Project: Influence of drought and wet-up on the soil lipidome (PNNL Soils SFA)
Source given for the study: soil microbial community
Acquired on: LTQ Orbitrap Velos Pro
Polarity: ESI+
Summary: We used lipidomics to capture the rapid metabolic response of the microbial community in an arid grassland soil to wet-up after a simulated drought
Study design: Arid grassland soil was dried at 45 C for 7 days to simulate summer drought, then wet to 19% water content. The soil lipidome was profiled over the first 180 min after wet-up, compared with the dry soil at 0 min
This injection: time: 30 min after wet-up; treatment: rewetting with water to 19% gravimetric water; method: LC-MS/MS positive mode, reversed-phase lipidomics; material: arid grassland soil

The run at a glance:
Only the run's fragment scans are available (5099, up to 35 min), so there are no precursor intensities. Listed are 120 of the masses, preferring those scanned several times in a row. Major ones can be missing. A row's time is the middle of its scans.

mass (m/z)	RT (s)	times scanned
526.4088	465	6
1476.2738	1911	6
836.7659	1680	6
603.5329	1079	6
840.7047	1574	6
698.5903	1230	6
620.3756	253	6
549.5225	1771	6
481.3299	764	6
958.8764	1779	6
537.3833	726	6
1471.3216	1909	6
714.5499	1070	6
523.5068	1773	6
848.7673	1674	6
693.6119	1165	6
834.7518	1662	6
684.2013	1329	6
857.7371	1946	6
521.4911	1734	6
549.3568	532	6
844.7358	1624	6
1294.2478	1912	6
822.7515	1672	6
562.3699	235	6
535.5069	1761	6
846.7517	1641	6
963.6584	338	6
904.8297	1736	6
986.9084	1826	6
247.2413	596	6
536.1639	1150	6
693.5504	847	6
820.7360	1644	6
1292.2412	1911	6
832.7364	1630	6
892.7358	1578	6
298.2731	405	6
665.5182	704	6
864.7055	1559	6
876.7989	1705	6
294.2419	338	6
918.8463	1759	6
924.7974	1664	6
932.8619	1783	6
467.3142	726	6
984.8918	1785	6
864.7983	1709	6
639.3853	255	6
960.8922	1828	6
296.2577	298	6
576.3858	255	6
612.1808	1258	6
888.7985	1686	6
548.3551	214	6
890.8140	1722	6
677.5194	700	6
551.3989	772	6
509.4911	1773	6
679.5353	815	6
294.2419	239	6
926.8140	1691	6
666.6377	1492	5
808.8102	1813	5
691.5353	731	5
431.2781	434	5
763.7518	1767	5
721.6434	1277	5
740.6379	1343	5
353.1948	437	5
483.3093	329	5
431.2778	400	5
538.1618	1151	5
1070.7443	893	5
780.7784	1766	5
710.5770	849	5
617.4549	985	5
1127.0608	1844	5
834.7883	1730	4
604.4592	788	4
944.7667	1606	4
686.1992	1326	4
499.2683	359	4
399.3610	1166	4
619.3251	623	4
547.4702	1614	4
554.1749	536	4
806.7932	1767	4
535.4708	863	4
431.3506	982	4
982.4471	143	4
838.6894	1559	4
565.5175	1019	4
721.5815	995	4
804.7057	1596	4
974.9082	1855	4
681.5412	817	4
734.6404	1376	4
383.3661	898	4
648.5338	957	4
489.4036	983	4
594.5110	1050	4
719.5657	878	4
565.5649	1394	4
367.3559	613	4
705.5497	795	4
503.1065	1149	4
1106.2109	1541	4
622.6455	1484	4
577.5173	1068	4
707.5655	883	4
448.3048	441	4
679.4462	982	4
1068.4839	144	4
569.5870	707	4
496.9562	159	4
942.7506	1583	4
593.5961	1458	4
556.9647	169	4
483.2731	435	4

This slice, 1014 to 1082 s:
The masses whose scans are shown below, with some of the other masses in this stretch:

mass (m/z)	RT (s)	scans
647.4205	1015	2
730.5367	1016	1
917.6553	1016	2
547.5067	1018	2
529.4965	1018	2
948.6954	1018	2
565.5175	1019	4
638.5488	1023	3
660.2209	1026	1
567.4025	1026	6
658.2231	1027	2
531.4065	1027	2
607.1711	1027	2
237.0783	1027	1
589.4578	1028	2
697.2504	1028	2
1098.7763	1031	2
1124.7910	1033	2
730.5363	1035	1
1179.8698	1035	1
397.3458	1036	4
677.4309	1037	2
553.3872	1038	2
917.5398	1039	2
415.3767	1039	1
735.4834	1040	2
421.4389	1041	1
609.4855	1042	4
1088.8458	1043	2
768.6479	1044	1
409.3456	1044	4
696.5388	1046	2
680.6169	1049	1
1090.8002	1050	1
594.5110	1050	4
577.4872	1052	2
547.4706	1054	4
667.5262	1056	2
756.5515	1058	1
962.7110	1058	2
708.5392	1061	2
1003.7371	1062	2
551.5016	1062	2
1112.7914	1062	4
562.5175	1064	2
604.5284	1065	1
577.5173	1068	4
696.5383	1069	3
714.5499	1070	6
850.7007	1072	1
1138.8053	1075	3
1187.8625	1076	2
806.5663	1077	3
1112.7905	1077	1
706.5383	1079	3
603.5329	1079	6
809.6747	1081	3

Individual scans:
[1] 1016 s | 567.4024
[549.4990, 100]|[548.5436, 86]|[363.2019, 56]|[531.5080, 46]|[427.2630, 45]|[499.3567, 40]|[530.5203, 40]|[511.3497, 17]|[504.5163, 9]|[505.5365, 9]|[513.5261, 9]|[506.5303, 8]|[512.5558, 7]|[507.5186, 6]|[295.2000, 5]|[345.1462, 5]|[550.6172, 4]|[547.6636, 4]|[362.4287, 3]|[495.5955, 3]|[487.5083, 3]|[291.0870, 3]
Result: Best ion formula, uncertain: C36H55O5+. Some main peaks are unassigned, so the spectrum may be mixed.

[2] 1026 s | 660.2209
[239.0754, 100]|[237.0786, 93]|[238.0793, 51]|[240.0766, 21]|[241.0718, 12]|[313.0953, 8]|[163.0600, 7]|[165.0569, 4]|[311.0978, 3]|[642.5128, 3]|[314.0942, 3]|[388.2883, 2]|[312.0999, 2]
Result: No annotation.

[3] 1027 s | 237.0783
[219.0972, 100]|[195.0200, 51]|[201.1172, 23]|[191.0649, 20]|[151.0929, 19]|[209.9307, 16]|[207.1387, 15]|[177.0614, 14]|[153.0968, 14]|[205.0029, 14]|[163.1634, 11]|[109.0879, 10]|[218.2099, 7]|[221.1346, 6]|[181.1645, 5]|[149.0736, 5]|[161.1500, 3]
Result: Best ion formula, uncertain: C12H14ClN2O+. A better scan would help confirm this. Some main peaks are unassigned, so the spectrum may be mixed.

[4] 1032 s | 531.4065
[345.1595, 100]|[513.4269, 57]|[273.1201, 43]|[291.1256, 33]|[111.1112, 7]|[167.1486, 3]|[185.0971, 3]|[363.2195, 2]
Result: Best ion formula, uncertain: C30H59O5S+. A better scan would help confirm this. Some main peaks are unassigned, so the spectrum may be mixed.

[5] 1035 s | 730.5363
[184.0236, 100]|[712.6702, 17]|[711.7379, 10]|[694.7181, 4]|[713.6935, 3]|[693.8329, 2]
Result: Best ion formula, uncertain: C40H77NO8P+. (p = 0.81). Class: Glycerophospholipids.
Peak formulas, by exact mass: 184.0236 C7H6NO5+

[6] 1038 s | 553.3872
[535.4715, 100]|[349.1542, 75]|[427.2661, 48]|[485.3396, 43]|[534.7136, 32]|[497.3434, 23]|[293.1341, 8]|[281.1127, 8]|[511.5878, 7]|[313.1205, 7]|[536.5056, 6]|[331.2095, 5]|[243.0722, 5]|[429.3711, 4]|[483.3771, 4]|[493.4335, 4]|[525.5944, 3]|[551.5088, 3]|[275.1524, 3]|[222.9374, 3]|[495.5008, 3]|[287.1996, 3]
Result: Best ion formula, uncertain: C35H53O5+. A better scan would help confirm this. Some main peaks are unassigned, so the spectrum may be mixed.

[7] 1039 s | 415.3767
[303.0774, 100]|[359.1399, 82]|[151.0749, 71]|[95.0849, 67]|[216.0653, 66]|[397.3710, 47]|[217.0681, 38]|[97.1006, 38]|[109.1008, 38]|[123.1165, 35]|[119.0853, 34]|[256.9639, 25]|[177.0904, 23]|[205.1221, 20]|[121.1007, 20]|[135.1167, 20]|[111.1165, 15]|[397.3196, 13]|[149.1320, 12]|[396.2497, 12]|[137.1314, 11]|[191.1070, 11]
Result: Likely formula C25H50O4 ([M+H]+, ion C25H51O4+).

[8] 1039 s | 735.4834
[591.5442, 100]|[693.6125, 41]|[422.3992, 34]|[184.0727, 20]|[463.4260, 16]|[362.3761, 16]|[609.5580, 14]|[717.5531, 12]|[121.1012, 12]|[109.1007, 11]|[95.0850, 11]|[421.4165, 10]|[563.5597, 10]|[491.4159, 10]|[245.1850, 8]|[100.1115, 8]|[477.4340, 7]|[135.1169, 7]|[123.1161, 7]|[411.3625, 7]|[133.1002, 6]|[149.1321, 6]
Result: Small ions: 149.1321 C11H17+, 135.1169 C10H15+, 133.1002 C10H13+, 123.1161 C9H15+, 121.1012 C9H13+, 109.1007 C8H13+, 100.1115 C6H14N+, 95.0850 C7H11+.

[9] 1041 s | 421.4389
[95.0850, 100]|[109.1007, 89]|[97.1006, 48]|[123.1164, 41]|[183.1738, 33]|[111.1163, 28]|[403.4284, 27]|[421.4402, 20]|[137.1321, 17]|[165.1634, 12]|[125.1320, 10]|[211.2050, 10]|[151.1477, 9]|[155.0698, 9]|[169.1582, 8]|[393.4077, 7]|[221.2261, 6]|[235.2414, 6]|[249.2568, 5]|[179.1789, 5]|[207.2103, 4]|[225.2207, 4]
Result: Likely formula C29H56O ([M+H]+, ion C29H57O+). (p = 0.80).
Peak formulas, by exact mass: 421.4402 precursor; 403.4284 C29H55+ (loss of H2O); 393.4077 C27H53O+ (loss of C2H4); 249.2568 C18H33+ (loss of C11H24O); 235.2414 C17H31+ (loss of C12H26O); 225.2207 C15H29O+ (loss of C14H28); 221.2261 C16H29+; 211.2050 C14H27O+; 207.2103 C15H27+; 183.1738 C12H23O+; 179.1789 C13H23+; 169.1582 C11H21O+; 165.1634 C12H21+; 151.1477 C11H19+; 137.1321 C10H17+; 125.1320 C9H17+; 123.1164 C9H15+; 111.1163 C8H15+; 109.1007 C8H13+; 97.1006 C7H13+; 95.0850 C7H11+
Ranked candidates for C29H56O [M+H]+: nonacos-10-en-2-one, CCCCCCCCCCCCCCCCCCC=CCCCCCCCC(C)=O: 18%; something else: 82%

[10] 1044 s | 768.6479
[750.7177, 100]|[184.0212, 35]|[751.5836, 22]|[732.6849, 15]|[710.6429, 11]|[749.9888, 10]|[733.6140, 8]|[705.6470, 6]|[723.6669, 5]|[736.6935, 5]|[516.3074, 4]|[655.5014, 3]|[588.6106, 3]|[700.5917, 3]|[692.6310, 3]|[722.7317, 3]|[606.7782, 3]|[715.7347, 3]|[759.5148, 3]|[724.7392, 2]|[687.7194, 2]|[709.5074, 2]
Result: Best ion formula, uncertain: C49H86NO5+. Some main peaks are unassigned, so the spectrum may be mixed.

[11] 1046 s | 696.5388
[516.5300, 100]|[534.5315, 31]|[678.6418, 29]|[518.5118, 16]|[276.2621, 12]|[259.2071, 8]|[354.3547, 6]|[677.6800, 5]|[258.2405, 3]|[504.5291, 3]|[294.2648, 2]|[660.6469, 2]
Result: Likely inorganic or metal-containing ion. A better scan would help confirm this. (p = 0.78)

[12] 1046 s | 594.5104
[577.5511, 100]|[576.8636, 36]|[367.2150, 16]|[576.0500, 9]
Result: Likely inorganic or metal-containing ion. A better scan would help confirm this. (p = 0.75)

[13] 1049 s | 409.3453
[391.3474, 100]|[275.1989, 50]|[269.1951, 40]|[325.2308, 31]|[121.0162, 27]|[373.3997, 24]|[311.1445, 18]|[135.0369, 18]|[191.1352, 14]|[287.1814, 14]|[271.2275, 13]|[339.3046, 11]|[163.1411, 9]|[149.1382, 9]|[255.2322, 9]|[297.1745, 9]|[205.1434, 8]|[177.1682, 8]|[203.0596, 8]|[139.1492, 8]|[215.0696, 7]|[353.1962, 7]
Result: Ion formula C29H45O+; adduct and structure open. A better scan would help confirm this. Some main peaks are unassigned, so the spectrum may be mixed.

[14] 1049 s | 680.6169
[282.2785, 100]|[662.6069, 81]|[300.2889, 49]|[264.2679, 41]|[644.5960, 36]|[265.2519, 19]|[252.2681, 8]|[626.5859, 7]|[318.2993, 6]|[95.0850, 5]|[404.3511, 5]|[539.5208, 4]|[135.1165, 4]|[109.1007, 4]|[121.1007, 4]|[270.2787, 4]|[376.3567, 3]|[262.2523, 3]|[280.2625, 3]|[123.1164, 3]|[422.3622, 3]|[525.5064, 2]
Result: Likely the lipid Cer 42:2;O4 (C42H81NO5, [M+H]+). (p = 0.78).
Peak formulas, by exact mass: 662.6069 C42H80NO4+ (loss of H2O); 644.5960 C42H78NO3+ (loss of 2 H2O); 626.5859 C42H76NO2+ (loss of 3 H2O); 318.2993 C18H40NO3+; 300.2889 C18H38NO2+; 282.2785 C18H36NO+; 265.2519 C18H33O+; 264.2679 C18H34N+; 252.2681 C17H34N+; 95.0850 C7H11+

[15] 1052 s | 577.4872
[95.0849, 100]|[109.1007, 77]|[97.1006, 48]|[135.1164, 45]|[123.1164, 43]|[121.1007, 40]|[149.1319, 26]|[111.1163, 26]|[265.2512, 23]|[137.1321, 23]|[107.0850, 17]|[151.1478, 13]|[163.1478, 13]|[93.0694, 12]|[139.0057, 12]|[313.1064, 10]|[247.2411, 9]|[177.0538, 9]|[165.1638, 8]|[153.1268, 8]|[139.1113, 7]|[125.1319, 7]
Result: Small ions: 165.1638 C12H21+, 163.1478 C12H19+, 151.1478 C11H19+, 149.1319 C11H17+, 139.1113 C9H15O+, 137.1321 C10H17+, 135.1164 C10H15+, 125.1319 C9H17+, 123.1164 C9H15+, 121.1007 C9H13+, 111.1163 C8H15+, 109.1007 C8H13+, 107.0850 C8H11+, 97.1006 C7H13+, 95.0849 C7H11+, 93.0694 C7H9+.

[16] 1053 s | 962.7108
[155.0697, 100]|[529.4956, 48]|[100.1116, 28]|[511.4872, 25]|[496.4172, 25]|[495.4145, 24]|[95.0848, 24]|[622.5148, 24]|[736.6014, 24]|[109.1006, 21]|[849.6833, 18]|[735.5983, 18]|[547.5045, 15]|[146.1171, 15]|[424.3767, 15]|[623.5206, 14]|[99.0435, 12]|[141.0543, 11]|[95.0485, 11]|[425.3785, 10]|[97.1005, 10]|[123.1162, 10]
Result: Small ions: 155.0697 C8H11O3+, 146.1171 C7H16NO2+, 141.0543 C7H9O3+, 123.1162 C9H15+, 109.1006 C8H13+, 100.1116 C6H14N+, 97.1005 C7H13+, 95.0848 C7H11+.

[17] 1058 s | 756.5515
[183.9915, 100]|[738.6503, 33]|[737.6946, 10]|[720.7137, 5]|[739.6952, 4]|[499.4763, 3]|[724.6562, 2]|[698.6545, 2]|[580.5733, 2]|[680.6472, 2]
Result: Best ion formula, uncertain: C42H79NO8P+. (p = 0.71).
Peak formulas, by exact mass: 183.9915 C7H5O4P+•

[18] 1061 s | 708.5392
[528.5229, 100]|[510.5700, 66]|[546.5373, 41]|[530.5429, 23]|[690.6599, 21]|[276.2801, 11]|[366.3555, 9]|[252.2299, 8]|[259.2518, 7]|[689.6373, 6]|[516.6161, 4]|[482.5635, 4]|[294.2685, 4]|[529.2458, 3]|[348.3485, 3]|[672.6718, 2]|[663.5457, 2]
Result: Ion formula C41H74NO8+; adduct and structure open. A better scan would help confirm this. (p = 0.96).
Peak formulas, by exact mass: 528.5229 C37H68O+•

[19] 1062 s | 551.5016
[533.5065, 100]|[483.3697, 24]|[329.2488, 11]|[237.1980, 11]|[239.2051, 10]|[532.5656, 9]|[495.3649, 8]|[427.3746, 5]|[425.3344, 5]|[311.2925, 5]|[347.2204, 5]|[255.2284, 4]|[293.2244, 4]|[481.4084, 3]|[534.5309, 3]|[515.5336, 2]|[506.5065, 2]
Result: Best ion formula, uncertain: C35H67O4+. Some main peaks are unassigned, so the spectrum may be mixed.

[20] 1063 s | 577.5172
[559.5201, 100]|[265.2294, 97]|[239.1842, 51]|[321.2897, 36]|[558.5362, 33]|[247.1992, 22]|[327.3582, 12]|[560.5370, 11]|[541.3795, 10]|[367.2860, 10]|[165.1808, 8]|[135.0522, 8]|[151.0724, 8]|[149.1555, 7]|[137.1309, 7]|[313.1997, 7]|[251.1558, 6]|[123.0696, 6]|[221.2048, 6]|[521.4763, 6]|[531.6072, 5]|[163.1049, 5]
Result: Ion formula C37H69O4+; adduct and structure open. A better scan would help confirm this.

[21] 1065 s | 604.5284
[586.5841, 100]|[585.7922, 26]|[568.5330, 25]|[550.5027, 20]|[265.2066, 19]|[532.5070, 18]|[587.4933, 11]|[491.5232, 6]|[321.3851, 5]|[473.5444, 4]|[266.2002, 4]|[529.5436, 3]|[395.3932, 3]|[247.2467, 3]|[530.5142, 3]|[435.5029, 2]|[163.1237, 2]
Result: Likely inorganic or metal-containing ion. (p = 0.65)

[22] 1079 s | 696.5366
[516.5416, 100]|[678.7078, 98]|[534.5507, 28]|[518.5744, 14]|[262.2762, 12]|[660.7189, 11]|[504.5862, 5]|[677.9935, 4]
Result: Likely inorganic or metal-containing ion. (p = 0.65)

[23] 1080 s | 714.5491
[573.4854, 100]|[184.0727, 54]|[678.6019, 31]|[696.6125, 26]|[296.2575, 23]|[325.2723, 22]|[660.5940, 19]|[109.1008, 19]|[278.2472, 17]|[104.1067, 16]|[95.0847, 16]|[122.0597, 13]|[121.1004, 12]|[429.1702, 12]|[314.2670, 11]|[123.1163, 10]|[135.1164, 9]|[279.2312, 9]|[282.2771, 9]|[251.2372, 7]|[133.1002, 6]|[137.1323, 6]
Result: Small ions: 137.1323 C10H17+, 135.1164 C10H15+, 133.1002 C10H13+, 123.1163 C9H15+, 122.0597 C7H8NO+, 121.1004 C9H13+, 109.1008 C8H13+, 104.1067 C5H14NO+, 95.0847 C7H11+. Possible markers: 104.1067 (choline).

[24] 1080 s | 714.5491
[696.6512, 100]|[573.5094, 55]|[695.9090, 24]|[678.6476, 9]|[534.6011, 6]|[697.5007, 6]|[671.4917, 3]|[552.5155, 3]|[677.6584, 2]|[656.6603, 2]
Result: Best ion formula, uncertain: C40H76NO9+. A better scan would help confirm this. Some main peaks are unassigned, so the spectrum may be mixed.

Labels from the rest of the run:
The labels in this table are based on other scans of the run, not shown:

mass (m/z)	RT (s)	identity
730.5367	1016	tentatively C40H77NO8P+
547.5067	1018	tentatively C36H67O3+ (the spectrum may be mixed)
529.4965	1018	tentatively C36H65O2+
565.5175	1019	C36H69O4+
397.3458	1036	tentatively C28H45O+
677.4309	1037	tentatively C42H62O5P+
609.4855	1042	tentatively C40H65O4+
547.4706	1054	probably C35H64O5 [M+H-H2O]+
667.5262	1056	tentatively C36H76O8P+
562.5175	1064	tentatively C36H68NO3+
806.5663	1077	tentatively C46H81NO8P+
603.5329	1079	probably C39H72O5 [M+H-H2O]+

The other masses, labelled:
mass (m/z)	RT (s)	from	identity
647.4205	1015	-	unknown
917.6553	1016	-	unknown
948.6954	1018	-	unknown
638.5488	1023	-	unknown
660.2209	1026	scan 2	unknown
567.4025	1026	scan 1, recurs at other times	tentatively C36H55O5+ (the spectrum may be mixed) (perhaps background, or a peak's tail)
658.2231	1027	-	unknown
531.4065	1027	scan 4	tentatively C30H59O5S+ (the spectrum may be mixed)
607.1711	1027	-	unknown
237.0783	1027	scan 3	tentatively C12H14ClN2O+ (the spectrum may be mixed)
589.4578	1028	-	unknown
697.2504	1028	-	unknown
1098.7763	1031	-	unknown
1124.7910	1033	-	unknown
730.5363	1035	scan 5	tentatively C40H77NO8P+
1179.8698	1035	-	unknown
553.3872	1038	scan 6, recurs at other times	tentatively C35H53O5+ (the spectrum may be mixed) (perhaps background, or a peak's tail)
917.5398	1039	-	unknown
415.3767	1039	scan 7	probably C25H50O4 [M+H]+
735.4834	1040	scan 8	unknown
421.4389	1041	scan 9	probably C29H56O [M+H]+
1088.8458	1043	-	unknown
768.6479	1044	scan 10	tentatively C49H86NO5+ (the spectrum may be mixed)
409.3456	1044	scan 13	probably C29H45O+ (the spectrum may be mixed)
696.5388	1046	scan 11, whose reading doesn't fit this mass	unknown
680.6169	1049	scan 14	likely Cer 42:2;O4, C42H81NO5 [M+H]+
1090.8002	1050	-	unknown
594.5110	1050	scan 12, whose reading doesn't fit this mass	unknown
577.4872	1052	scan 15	unknown
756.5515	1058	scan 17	tentatively C42H79NO8P+
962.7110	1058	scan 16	unknown
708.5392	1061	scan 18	probably C41H74NO8+
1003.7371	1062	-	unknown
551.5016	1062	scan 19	tentatively C35H67O4+ (the spectrum may be mixed)
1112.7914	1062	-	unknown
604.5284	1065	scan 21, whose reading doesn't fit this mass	unknown
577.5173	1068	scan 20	probably C37H69O4+
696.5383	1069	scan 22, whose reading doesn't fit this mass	unknown
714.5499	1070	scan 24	tentatively C40H76NO9+ (the spectrum may be mixed)
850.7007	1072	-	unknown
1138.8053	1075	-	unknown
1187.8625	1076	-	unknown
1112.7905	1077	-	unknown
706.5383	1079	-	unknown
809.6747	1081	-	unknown